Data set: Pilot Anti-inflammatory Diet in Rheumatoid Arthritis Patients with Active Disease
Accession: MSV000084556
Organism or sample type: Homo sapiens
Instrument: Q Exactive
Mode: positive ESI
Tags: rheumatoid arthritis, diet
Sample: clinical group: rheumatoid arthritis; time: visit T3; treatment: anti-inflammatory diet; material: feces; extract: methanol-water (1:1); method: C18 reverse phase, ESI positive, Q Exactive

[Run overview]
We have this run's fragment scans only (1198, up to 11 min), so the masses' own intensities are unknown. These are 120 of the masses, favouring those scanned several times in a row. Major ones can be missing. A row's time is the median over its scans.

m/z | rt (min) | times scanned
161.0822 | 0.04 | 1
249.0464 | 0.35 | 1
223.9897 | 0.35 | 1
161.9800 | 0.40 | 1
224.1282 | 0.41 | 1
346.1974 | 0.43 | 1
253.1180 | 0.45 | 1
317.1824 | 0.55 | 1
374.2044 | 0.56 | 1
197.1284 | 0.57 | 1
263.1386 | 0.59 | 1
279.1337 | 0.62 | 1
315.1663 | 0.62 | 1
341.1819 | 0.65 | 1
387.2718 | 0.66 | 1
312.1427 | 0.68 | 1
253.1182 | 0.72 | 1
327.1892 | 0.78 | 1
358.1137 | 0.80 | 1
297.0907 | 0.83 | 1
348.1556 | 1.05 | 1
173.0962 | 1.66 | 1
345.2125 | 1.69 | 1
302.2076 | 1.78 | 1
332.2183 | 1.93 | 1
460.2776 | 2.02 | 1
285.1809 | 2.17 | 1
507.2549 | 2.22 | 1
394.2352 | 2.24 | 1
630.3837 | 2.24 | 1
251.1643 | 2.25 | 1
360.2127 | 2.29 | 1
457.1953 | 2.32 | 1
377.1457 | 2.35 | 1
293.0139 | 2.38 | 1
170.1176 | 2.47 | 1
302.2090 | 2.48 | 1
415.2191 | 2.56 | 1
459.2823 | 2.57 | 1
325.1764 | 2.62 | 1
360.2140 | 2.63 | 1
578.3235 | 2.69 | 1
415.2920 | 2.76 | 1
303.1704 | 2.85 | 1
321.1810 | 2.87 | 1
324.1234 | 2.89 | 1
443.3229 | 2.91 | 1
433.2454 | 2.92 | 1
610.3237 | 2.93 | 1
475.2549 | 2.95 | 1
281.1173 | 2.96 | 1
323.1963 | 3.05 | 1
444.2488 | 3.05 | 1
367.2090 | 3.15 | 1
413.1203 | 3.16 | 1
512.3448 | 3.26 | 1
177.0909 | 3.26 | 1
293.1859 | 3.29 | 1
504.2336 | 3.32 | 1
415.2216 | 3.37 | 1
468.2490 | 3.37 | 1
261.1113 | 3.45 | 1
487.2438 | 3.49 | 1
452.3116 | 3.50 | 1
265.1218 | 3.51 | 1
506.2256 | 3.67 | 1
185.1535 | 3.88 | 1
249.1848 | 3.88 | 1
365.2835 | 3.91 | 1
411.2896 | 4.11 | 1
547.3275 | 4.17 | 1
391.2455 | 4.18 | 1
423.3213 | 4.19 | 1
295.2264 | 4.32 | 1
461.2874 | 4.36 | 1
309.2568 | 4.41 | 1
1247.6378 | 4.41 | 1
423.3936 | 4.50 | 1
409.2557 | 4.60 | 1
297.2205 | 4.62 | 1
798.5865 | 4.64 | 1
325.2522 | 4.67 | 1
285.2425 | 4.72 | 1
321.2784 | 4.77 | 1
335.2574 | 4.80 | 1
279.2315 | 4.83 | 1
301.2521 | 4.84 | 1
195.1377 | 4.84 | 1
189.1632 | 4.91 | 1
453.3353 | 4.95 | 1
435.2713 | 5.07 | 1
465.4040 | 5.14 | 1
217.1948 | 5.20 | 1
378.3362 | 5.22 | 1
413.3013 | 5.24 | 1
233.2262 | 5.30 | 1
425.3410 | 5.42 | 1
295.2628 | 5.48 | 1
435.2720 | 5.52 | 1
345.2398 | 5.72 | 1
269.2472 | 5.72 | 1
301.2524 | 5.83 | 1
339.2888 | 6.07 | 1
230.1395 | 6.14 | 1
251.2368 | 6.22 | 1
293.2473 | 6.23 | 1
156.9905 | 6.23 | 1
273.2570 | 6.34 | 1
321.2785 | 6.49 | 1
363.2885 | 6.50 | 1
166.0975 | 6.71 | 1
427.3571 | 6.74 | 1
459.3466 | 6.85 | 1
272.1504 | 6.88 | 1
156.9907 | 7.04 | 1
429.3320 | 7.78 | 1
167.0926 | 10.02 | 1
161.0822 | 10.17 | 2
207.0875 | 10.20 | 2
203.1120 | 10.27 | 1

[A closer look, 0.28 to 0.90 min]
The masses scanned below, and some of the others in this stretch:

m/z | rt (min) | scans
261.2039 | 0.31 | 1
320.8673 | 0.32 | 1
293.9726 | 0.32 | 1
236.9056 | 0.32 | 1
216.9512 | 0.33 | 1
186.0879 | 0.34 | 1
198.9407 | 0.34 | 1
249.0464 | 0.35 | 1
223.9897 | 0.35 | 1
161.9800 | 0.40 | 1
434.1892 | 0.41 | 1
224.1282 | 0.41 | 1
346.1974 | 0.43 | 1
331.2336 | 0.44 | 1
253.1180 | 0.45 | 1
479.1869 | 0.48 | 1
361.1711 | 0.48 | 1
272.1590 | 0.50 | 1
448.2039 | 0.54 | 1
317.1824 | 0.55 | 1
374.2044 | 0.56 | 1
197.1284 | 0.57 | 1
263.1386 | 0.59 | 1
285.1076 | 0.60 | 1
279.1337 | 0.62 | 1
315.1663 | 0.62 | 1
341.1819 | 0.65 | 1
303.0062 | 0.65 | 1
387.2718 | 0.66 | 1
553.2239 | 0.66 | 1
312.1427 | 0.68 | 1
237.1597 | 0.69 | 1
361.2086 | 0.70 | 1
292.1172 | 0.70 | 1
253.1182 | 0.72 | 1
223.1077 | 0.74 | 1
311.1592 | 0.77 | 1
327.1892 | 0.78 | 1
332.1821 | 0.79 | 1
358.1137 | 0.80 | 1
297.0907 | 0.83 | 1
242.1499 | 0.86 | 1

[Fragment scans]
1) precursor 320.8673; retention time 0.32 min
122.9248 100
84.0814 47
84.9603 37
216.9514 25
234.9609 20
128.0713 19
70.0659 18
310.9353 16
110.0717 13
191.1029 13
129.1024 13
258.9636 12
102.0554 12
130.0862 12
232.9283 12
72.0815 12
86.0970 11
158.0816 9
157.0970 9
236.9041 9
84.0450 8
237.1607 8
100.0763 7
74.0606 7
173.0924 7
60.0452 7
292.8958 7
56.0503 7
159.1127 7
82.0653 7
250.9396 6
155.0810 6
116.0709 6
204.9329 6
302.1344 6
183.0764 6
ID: Fragments with one fitting formula: 116.0709 C5H10NO2+, 102.0554 C4H8NO2+, 100.0763 C5H10NO+, 86.0970 C5H12N+, 84.0814 C5H10N+, 84.0450 C4H6NO+, 82.0653 C5H8N+, 74.0606 C3H8NO+, 72.0815 C4H10N+, 70.0659 C4H8N+, 60.0452 C2H6NO+, 56.0503 C3H6N+.

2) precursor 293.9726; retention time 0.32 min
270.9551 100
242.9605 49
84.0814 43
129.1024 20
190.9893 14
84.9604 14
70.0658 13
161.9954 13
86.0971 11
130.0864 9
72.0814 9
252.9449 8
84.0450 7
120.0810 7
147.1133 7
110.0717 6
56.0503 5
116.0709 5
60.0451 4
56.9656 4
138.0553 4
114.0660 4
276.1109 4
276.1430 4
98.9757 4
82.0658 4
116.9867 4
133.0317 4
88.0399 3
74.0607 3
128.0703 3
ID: Fragments with one fitting formula: 86.0971 C5H12N+, 84.0814 C5H10N+, 84.0450 C4H6NO+, 72.0814 C4H10N+, 70.0658 C4H8N+.

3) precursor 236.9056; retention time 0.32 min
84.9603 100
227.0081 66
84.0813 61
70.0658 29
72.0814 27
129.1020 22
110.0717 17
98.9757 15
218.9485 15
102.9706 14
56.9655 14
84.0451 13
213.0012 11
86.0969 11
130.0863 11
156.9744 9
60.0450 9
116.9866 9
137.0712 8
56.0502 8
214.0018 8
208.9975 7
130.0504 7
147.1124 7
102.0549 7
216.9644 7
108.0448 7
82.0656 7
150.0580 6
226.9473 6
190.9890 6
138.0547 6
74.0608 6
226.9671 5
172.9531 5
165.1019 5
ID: No annotation.

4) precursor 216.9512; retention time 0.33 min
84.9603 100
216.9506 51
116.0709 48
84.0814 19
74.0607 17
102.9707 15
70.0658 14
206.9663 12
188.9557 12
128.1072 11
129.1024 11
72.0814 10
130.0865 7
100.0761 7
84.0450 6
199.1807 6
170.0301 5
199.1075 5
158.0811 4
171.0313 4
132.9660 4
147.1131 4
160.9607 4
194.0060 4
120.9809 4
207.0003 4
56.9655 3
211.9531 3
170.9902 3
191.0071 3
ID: Neutral losses: CO to 188.9557.

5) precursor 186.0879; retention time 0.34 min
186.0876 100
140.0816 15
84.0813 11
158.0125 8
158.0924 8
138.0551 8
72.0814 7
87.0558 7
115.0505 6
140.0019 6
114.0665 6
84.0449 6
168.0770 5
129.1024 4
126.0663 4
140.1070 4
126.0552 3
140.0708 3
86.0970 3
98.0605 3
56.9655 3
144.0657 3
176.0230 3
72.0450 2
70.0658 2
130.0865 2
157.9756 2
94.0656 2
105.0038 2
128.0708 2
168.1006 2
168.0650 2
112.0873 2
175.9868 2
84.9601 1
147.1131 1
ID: Tentative composition C7H12N3O3+. This scan alone may not settle the call. Confidence 0.88.
Annotated peaks: 70.0658: C4H8N+ | 72.0450: C3H6NO+ | 72.0814: C4H10N+ | 84.0449: C4H6NO+ | 84.0813: C5H10N+ | 86.0970: C5H12N+ | 87.0558: C3H7N2O+ | 94.0656: C6H8N+ | 98.0605: C5H8NO+ | 112.0873: C5H10N3+ | 114.0665: C4H8N3O+ | 115.0505: C4H7N2O2+ | 126.0552: C6H8NO2+ | 126.0663: C5H8N3O+ | 128.0708: C6H10NO2+ | 130.0865: C6H12NO2+ | 140.0816: C6H10N3O+ | 144.0657: C6H10NO3+ | 158.0924: C6H12N3O2+ | 168.0770: C7H10N3O2+ | 186.0876: C7H12N3O3+ precursor

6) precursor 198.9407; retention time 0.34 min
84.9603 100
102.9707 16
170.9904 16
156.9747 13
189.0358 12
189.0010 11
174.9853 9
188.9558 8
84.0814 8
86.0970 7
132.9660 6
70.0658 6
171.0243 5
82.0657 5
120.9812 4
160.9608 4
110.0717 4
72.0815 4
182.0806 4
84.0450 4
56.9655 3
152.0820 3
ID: Likely inorganic or metal-containing ion. This scan alone may not settle the call. Confidence 0.78.

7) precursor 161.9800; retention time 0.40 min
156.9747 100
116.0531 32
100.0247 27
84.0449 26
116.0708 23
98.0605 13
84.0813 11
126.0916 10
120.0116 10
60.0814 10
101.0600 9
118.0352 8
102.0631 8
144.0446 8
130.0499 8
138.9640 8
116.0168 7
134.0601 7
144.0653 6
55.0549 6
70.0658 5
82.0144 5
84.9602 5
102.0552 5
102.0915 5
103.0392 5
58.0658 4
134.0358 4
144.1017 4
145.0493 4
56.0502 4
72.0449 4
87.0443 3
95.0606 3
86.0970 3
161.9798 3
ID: No confident match or formula.

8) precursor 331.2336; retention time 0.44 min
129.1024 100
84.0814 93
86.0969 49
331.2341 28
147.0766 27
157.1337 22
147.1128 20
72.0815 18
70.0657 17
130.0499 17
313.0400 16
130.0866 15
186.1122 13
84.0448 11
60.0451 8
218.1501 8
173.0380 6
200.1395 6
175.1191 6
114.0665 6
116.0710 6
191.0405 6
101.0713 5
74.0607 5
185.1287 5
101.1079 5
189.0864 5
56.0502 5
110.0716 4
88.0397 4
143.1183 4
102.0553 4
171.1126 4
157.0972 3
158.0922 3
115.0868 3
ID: Tentatively Lys-Ala-Leu, CC(C)CC(NC(=O)C(C)NC(=O)C(N)CCCCN)C(=O)O or a related isomer (C15H30N4O4, [M+H]+). Confidence 0.52. Class: Polypeptides.
Annotated peaks: 56.0502: C3H6N+ | 60.0451: C2H6NO+ | 70.0657: C4H8N+ | 72.0815: C4H10N+ | 74.0607: C3H8NO+ | 84.0448: C4H6NO+ | 84.0814: C5H10N+ | 86.0969: C5H12N+ | 88.0397: C3H6NO2+ | 101.0713: C4H9N2O+ | 101.1079: C5H13N2+ | 110.0716: C5H8N3+ | 114.0665: C4H8N3O+ | 116.0710: C5H10NO2+ | 129.1024: C6H13N2O+ | 130.0499: C5H8NO3+ | 130.0866: C6H12NO2+ | 143.1183: C7H15N2O+ | 147.0766: C5H11N2O3+ | 147.1128: C6H15N2O2+ | 157.1337: C8H17N2O+ | 175.1191: C6H15N4O2+ | 185.1287: C9H17N2O2+ | 186.1122: C9H16NO3+ | 189.0864: C7H13N2O4+ | 200.1395: C9H18N3O2+ | 218.1501: C9H20N3O3+ | 331.2341: C15H31N4O4+ precursor

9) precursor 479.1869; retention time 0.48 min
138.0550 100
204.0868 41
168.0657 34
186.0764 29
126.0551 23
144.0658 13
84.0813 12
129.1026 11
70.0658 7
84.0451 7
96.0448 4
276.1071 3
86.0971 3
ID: [M+H-H2O]+ of C19H32N2O13; probably (NAG)(NAM)-None, CC(=O)NC1C(OC2C(CO)OC(O)C(NC(C)=O)C2OC(C)C(=O)O)OC(CO)C(O)C1O or a near isomer. Confidence 0.81. Class: Organooxygen compounds.
Candidates, with the chance of each: 0.48 (NAG)(NAM)-None, CC(=O)NC1C(OC2C(CO)OC(O)C(NC(C)=O)C2OC(C)C(=O)O)OC(CO)C(O)C1O as [M+H-H2O]+ | 0.07 (NAG)(anNAM)-None, CC(=O)NC1C(OC2C3COC(O3)C(NC(C)=O)C2OC(C)C(=O)O)OC(CO)C(O)C1O as [M+H]+ | 0.07 beta-MurNAc-(1->4)-GlcpNAc, CC(=O)NC1C(O)OC(CO)C(OC2OC(CO)C(O)C(OC(C)C(=O)O)C2NC(C)=O)C1O as [M+H-H2O]+ | 0.03 CC(=O)NC1C(OC(=O)C(C)OC2C(O)C(CO)OC(O)C2NC(C)=O)OC(CO)C(O)C1O as [M+H-H2O]+ | 0.35 other
Annotated peaks: 70.0658: C4H8N+ | 84.0451: C4H6NO+ | 84.0813: C5H10N+ | 126.0551: C6H8NO2+ | 129.1026: C6H13N2O+ | 138.0550: C7H8NO2+ | 144.0658: C6H10NO3+ | 168.0657: C8H10NO3+ | 186.0764: C8H12NO4+ | 204.0868: C8H14NO5+

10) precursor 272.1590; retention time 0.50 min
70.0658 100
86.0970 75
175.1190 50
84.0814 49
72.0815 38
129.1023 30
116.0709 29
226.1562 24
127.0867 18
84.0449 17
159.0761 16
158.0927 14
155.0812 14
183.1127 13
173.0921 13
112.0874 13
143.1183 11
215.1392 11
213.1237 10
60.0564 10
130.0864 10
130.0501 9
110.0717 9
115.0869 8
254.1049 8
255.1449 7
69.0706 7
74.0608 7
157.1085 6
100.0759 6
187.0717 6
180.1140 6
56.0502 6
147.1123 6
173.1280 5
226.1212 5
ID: Fragments with one fitting formula: 173.0921 C7H13N2O3+, 159.0761 C6H11N2O3+, 158.0927 C6H12N3O2+, 147.1123 C6H15N2O2+, 143.1183 C7H15N2O+, 130.0864 C6H12NO2+, 130.0501 C5H8NO3+, 116.0709 C5H10NO2+, 115.0869 C5H11N2O+, 100.0759 C5H10NO+, 86.0970 C5H12N+, 84.0814 C5H10N+, 84.0449 C4H6NO+, 74.0608 C3H8NO+, 72.0815 C4H10N+, 70.0658 C4H8N+, 69.0706 C5H9+, 56.0502 C3H6N+.

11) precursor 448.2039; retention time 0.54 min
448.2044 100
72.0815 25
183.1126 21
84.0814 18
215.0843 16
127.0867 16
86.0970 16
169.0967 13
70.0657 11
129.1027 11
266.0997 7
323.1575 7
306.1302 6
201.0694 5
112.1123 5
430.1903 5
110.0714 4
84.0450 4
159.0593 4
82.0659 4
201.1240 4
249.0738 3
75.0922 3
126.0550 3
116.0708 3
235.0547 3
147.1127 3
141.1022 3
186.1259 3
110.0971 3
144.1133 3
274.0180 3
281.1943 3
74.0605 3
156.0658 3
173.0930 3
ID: Formula candidates: C23H28F2N3O4+, score 0.17; C26H30N3O2S+, score 0.12. Fragments with one fitting formula: 156.0658 C7H10NO3+, 147.1127 C6H15N2O2+, 144.1133 C6H14N3O+, 129.1027 C6H13N2O+, 116.0708 C5H10NO2+, 112.1123 C7H14N+, 110.0971 C7H12N+, 110.0714 C5H8N3+, 86.0970 C5H12N+, 84.0814 C5H10N+, 84.0450 C4H6NO+, 82.0659 C5H8N+, 75.0922 C3H11N2+, 74.0605 C3H8NO+, 72.0815 C4H10N+, 70.0657 C4H8N+.

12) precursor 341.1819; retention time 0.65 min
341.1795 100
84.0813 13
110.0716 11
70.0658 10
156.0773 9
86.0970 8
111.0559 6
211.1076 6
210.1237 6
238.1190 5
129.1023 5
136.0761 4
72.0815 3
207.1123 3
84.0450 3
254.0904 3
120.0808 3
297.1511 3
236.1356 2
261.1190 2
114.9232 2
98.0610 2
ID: Formula candidates: C15H25N4O5+, score 0.30. Fragments with one fitting formula: 136.0761 C8H10NO+, 120.0808 C8H10N+, 111.0559 C5H7N2O+, 98.0610 C5H8NO+, 86.0970 C5H12N+, 84.0813 C5H10N+, 84.0450 C4H6NO+, 72.0815 C4H10N+, 70.0658 C4H8N+.

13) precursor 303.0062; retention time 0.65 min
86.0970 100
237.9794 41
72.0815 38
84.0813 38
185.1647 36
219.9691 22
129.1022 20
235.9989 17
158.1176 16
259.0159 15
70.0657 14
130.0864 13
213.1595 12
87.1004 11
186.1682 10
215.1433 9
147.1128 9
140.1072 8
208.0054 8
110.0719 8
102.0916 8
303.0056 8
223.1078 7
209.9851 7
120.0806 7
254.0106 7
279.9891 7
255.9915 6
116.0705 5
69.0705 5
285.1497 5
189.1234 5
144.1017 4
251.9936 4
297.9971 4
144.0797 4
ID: Neutral losses: CO2 to 259.0159. Fragments with one fitting formula: 102.0916 C5H12NO+, 86.0970 C5H12N+, 84.0813 C5H10N+, 72.0815 C4H10N+, 70.0657 C4H8N+.

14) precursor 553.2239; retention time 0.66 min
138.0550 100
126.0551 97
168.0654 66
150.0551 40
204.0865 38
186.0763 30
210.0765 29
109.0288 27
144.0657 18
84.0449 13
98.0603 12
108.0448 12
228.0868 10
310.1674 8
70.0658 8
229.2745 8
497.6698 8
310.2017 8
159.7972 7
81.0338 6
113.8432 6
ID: C22H37N2O14+; most likely C22H36N2O14 as [M+H]+. No structure assigned. Confidence 0.80. Class: Organooxygen compounds.
Candidates for C22H36N2O14 [M+H]+, with the chance of each: 0.15 COC(=O)C(C)OC1C(NC(C)=O)C(O)OC(COC(C)=O)C1OC1OC(CO)C(O)C(O)C1NC(C)=O (in silico) | 0.85 other
Annotated peaks: 70.0658: C4H8N+ | 81.0338: C5H5O+ | 84.0449: C4H6NO+ | 98.0603: C5H8NO+ | 108.0448: C6H6NO+ | 109.0288: C6H5O2+ | 126.0551: C6H8NO2+ | 138.0550: C7H8NO2+ | 144.0657: C6H10NO3+ | 150.0551: C8H8NO2+ | 168.0654: C8H10NO3+ | 186.0763: C8H12NO4+ | 204.0865: C8H14NO5+ | 210.0765: C10H12NO4+ | 228.0868: C10H14NO5+ | 310.2017: C17H28NO4+

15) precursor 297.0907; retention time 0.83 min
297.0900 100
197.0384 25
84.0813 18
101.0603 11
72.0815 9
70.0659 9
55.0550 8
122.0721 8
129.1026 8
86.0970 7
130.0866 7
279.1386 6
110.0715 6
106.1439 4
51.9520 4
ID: Formula candidates: C13H17N2O4S+, score 0.48. Fragments with one fitting formula: 130.0866 C6H12NO2+, 129.1026 C6H13N2O+, 101.0603 C5H9O2+, 86.0970 C5H12N+, 84.0813 C5H10N+, 72.0815 C4H10N+, 70.0659 C4H8N+, 55.0550 C4H7+.

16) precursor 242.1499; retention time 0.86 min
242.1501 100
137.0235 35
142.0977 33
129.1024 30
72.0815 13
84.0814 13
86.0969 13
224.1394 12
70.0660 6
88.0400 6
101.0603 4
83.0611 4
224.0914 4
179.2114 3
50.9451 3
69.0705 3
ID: Tentative composition C11H20N3O3+. Confidence 0.57.
Annotated peaks: 69.0705: C5H9+ | 70.0660: C4H8N+ | 72.0815: C4H10N+ | 83.0611: C4H7N2+ | 84.0814: C5H10N+ | 86.0969: C5H12N+ | 88.0400: C3H6NO2+ | 101.0603: C5H9O2+ | 129.1024: C6H13N2O+ | 142.0977: C6H12N3O+ | 224.1394: C11H18N3O2+ | 242.1501: C11H20N3O3+ precursor

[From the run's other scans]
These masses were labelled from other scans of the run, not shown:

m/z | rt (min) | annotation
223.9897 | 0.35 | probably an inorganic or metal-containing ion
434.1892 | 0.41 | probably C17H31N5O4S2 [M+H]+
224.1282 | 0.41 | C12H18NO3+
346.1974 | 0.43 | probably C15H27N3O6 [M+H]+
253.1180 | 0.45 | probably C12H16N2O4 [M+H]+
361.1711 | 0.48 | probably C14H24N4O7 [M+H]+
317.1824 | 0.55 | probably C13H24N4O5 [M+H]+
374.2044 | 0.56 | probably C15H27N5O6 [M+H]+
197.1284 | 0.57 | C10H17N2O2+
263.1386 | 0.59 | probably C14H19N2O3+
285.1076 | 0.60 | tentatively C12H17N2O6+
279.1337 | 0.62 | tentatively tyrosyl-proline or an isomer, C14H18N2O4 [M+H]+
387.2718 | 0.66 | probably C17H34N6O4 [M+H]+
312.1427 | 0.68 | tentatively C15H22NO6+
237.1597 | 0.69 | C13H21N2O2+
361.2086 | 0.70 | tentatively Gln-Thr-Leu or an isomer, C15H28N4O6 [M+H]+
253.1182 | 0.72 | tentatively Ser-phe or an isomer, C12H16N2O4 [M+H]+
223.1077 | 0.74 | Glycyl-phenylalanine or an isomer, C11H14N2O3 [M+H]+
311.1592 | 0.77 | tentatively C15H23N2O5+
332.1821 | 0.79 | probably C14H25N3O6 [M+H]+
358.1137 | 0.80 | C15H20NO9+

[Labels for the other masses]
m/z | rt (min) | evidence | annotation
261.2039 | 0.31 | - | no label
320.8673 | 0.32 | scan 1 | no label
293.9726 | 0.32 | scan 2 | no label
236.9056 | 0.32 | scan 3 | no label
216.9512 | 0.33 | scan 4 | no label
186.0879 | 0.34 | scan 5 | tentatively C7H12N3O3+
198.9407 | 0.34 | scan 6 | probably an inorganic or metal-containing ion
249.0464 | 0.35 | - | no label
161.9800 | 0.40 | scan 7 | no label
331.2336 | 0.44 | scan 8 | tentatively Lys-Ala-Leu or an isomer, C15H30N4O4 [M+H]+
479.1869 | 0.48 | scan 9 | likely (NAG)(NAM)-None or an isomer, C19H32N2O13 [M+H-H2O]+
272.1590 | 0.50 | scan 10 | no label
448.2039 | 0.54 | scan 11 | no label
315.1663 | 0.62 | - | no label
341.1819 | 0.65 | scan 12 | no label
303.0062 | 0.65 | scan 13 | no label
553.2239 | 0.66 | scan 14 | probably C22H36N2O14 [M+H]+
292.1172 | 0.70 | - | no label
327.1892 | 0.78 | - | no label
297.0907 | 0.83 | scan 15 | no label
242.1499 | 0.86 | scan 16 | tentatively C11H20N3O3+